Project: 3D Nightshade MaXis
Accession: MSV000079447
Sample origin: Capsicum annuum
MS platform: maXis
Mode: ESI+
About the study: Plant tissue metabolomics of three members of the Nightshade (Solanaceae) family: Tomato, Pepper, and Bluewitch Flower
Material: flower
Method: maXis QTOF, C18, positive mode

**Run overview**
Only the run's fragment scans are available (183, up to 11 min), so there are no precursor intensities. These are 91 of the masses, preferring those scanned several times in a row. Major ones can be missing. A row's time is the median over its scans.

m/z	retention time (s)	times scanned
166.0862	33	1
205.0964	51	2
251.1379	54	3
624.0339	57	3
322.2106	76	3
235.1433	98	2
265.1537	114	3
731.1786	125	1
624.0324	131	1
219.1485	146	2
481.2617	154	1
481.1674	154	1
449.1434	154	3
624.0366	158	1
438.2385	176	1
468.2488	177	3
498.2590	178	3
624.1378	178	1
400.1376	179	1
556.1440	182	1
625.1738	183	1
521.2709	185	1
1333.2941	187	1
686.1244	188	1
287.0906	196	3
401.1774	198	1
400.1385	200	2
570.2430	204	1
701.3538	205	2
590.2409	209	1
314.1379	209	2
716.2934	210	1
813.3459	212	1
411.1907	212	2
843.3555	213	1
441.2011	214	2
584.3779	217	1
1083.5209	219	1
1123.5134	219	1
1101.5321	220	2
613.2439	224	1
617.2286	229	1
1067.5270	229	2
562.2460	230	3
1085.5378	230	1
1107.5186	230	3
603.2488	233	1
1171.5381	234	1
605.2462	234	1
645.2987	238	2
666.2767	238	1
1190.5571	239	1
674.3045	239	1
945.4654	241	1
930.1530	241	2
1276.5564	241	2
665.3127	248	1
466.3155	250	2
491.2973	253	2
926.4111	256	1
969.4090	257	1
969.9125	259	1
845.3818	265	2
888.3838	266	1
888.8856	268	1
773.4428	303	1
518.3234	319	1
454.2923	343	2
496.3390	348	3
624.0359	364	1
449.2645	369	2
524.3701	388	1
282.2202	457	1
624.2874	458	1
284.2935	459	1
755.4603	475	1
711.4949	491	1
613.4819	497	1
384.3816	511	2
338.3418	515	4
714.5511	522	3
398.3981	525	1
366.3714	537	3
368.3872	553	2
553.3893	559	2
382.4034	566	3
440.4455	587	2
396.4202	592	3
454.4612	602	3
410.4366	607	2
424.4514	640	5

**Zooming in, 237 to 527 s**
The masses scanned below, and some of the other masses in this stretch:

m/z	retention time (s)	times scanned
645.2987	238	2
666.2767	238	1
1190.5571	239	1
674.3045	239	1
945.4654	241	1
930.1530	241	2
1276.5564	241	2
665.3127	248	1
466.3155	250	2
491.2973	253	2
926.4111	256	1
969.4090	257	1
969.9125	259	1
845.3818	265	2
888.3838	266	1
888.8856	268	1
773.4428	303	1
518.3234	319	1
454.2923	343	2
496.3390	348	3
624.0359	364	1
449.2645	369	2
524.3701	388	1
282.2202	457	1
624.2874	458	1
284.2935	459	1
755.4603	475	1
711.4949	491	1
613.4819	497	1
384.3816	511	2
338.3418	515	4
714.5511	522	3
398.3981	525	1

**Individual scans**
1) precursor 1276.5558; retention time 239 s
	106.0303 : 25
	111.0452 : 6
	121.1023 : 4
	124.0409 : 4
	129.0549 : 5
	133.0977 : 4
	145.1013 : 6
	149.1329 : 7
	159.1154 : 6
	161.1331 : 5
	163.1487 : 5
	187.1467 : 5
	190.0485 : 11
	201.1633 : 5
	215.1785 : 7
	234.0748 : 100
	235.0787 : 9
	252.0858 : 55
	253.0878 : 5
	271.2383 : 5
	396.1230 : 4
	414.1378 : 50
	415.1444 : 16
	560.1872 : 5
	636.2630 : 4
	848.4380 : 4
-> Fragments with one fitting formula: 149.1329 C11H17+, 145.1013 C11H13+, 129.0549 C6H9O3+. No confident formula. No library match.

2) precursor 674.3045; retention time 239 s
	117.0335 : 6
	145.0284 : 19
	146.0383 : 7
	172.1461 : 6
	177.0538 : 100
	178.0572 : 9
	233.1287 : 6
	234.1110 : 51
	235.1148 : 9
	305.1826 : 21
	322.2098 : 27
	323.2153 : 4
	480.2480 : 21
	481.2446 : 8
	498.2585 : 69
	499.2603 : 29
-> [M+H]+ of C37H43N3O9; best candidate, uncertain: N(1),N(5),N(10)-triferuloyl spermidine, COc1cc(C=CC(=O)NCCCCN(CCCNC(=O)C=Cc2ccc(O)c(OC)c2)C(=O)C=Cc2ccc(O)c(OC)c2)ccc1O. Class: Cinnamic acids and derivatives.
Peaks:
- 117.0335: C8H5O+
- 145.0284: C9H5O2+
- 177.0538: C8H7N3O2+•
- 233.1287: C13H17N2O2+
- 480.2480: C24H36N2O8+•
- 481.2446: C25H37O9+
Possible structures for C37H43N3O9 [M+H]+ (probability):
- N(1),N(5),N(10)-triferuloyl spermidine, COc1cc(C=CC(=O)NCCCCN(CCCNC(=O)C=Cc2ccc(O)c(OC)c2)C(=O)C=Cc2ccc(O)c(OC)c2)ccc1O: 0.54
- COc1cc(C=CC(=O)C(CCCNCCCN)N(C(=O)C=Cc2ccc(O)c(OC)c2)C(=O)C=Cc2ccc(O)c(OC)c2)ccc1O: 0.04
- none of these: 0.42

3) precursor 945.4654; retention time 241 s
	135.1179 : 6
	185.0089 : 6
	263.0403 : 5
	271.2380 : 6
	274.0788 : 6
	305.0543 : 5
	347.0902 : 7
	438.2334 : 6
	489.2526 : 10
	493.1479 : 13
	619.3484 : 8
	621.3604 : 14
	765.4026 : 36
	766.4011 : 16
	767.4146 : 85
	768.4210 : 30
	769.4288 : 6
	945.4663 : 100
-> C44H74NaO20+; most likely C44H74O20 as [M+Na]+. No structure assigned.

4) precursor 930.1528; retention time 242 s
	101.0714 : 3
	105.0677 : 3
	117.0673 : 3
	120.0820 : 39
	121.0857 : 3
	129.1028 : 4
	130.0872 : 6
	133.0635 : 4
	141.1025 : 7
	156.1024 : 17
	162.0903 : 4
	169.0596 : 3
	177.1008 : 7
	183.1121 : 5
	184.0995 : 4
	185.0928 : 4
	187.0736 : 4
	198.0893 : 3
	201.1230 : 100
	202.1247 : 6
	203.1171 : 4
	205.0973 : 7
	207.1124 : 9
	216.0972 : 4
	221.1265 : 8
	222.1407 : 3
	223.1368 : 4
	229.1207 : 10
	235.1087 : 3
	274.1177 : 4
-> Fragments with one fitting formula: 156.1024 C8H14NO2+, 141.1025 C7H13N2O+. No confident formula. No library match.

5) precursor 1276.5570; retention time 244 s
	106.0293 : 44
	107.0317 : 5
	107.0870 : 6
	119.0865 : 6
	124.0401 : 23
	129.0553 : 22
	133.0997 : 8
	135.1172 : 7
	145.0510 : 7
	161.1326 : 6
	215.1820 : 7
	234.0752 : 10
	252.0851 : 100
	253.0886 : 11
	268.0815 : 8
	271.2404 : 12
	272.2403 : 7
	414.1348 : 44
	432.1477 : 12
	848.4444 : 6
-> Fragments with one fitting formula: 161.1326 C12H17+, 145.0510 C7H5N4+, 135.1172 C10H15+, 129.0553 C6H9O3+, 124.0401 C6H6NO2+. No confident formula. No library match.

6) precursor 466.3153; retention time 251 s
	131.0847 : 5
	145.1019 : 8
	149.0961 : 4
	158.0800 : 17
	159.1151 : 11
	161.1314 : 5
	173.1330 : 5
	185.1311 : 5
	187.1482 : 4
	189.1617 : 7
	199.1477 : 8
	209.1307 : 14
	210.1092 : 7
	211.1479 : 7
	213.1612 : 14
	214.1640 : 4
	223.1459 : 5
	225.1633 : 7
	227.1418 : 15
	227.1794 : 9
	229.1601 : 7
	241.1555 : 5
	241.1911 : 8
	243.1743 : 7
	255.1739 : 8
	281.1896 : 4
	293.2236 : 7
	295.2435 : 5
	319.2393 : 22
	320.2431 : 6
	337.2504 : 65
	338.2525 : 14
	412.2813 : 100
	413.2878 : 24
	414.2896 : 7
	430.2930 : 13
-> Ion formula C26H44NO6+; adduct and structure open. This scan alone may not settle the call.

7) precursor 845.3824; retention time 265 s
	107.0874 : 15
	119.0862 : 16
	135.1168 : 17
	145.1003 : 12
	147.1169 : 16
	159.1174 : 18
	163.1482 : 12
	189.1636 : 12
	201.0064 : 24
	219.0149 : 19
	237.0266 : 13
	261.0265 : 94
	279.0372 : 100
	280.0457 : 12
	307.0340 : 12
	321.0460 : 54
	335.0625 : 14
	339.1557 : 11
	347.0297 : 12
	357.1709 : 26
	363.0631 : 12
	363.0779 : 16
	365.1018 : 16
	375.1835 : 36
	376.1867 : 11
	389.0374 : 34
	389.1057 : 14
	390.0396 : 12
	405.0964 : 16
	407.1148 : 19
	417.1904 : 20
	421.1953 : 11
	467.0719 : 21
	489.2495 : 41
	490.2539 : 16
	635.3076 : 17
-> Fragments with one fitting formula: 163.1482 C12H19+, 159.1174 C12H15+, 147.1169 C11H15+, 135.1168 C10H15+, 119.0862 C9H11+. No confident formula. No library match.

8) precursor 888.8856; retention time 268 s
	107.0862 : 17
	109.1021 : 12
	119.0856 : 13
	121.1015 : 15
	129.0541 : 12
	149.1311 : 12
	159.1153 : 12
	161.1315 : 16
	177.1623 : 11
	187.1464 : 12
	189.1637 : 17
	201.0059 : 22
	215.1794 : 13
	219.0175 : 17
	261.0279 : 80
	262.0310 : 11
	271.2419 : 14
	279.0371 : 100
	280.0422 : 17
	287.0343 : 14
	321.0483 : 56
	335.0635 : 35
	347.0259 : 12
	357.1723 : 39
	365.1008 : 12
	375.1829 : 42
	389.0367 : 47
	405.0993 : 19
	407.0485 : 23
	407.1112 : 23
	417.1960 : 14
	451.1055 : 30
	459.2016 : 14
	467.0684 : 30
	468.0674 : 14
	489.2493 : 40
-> Fragments with one fitting formula: 121.1015 C9H13+, 119.0856 C9H11+, 107.0862 C8H11+. No confident formula. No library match.

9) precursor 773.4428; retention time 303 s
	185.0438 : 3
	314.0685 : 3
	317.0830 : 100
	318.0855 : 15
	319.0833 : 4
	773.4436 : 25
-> Ion formula C41H66NaO12+; adduct and structure open.

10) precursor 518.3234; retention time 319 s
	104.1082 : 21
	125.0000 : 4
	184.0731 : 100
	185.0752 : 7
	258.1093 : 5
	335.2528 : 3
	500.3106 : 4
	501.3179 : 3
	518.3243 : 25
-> LPC 18:3, C26H48NO7P, [M+H]+; lysophosphatidylcholine by its class-specific fragments.
Peaks:
- 104.1082: C5H14NO+
- 125.0000: C2H6O4P+
- 184.0731: C5H15NO4P+
- 518.3243: C26H49NO7P+ (precursor)

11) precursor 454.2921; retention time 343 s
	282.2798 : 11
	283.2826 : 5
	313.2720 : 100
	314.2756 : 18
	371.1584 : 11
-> Ion formula C21H45NO7P+; adduct and structure open.

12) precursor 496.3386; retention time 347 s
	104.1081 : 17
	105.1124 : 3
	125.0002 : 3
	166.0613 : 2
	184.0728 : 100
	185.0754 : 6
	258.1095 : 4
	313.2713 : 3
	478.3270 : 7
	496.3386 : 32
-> LPC 16:0, C24H50NO7P, [M+H]+; lysophosphatidylcholine by its class-specific fragments.
Peaks:
- 104.1081: C5H14NO+
- 184.0728: C5H15NO4P+
- 496.3386: C24H51NO7P+ (precursor)

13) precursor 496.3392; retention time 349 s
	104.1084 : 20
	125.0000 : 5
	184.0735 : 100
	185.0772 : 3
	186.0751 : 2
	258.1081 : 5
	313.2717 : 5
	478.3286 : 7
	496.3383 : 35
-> Fragments are those of a lysophosphatidylcholine. Mass fits LPC 16:0, C24H50NO7P, as [M+H]+.
Peaks:
- 125.0000: C2H6O4P+
- 184.0735: C5H15NO4P+
- 496.3383: C24H51NO7P+ (precursor)

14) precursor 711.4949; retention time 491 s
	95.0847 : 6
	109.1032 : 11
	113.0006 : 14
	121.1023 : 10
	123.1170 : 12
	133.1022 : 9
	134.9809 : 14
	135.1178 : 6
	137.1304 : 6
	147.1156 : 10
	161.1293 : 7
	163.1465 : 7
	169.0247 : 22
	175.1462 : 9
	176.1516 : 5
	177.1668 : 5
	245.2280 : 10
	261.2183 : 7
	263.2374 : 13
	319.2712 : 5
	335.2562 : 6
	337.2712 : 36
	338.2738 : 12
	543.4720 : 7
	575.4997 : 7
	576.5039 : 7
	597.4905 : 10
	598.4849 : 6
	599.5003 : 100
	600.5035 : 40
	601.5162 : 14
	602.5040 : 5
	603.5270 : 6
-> Fragments with one fitting formula: 169.0247 C6H5N2O4+, 161.1293 C7H17N2O2+, 135.1178 C10H15+, 123.1170 C9H15+. No confident formula. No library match.

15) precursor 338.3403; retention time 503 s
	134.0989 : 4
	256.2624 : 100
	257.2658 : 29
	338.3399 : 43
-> Ion formula probably C22H44NO+. This scan alone may not settle the call.

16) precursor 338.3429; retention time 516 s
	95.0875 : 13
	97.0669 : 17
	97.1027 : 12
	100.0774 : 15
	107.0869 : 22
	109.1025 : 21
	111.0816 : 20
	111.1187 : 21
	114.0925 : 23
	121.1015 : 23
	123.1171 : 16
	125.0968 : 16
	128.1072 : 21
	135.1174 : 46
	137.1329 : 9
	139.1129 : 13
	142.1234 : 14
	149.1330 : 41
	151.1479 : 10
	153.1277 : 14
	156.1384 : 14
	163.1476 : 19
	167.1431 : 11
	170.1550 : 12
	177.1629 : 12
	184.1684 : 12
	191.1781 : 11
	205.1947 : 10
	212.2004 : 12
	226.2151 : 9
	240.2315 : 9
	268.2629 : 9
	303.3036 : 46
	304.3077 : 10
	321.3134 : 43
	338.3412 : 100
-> Fragments with one fitting formula: 170.1550 C10H20NO+, 167.1431 C11H19O+, 156.1384 C9H18NO+, 153.1277 C10H17O+, 142.1234 C8H16NO+, 137.1329 C10H17+, 135.1174 C10H15+, 128.1072 C7H14NO+, 125.0968 C8H13O+, 123.1171 C9H15+, 121.1015 C9H13+. No confident formula. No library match.

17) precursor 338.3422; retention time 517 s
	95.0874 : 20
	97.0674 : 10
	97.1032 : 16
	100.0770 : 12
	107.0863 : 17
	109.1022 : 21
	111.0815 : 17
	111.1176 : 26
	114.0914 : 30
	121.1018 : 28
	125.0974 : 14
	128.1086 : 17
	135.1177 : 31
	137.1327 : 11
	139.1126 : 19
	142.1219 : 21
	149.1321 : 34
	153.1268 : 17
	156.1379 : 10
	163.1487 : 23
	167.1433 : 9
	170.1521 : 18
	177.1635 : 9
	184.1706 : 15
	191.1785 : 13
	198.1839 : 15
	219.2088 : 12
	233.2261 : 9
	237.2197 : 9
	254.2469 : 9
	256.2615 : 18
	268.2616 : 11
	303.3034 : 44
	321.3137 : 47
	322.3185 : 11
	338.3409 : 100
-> Ion formula probably C22H44NO+. This scan alone may not settle the call.

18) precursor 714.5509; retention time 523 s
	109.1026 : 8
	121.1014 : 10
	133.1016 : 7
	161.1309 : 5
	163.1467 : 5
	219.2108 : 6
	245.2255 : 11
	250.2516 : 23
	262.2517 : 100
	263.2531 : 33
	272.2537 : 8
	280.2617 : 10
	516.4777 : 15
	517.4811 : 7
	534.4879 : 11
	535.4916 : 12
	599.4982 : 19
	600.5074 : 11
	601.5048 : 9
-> Fragments with one fitting formula: 133.1016 C10H13+, 121.1014 C9H13+. No confident formula. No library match.

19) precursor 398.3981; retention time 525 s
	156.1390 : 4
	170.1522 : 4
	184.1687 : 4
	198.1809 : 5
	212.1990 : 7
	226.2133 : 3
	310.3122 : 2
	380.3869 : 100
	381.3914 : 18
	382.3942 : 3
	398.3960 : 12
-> Ion formula probably C25H52NO2+.

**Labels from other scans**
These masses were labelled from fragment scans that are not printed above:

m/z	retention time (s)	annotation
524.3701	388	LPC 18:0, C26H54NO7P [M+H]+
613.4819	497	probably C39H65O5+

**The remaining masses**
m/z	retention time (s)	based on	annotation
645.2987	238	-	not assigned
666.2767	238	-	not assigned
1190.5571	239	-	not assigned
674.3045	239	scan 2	tentatively N(1),N(5),N(10)-triferuloyl spermidine, C37H43N3O9 [M+H]+
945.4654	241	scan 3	probably C44H74O20 [M+Na]+
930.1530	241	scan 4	not assigned
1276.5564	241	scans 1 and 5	not assigned
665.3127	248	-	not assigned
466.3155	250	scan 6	probably C26H44NO6+
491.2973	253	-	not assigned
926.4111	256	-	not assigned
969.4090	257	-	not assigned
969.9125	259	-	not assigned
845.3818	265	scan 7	not assigned
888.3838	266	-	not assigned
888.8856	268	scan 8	not assigned
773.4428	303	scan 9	probably C41H66NaO12+
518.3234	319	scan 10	LPC 18:3, C26H48NO7P [M+H]+
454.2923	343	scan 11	probably C21H45NO7P+
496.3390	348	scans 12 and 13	LPC 16:0, C24H50NO7P [M+H]+
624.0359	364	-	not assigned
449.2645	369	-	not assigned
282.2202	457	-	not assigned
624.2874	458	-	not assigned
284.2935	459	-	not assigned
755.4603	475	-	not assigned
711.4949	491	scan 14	not assigned
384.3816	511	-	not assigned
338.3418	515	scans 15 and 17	tentatively C22H44NO+
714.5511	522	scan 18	not assigned
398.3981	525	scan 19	tentatively C25H52NO2+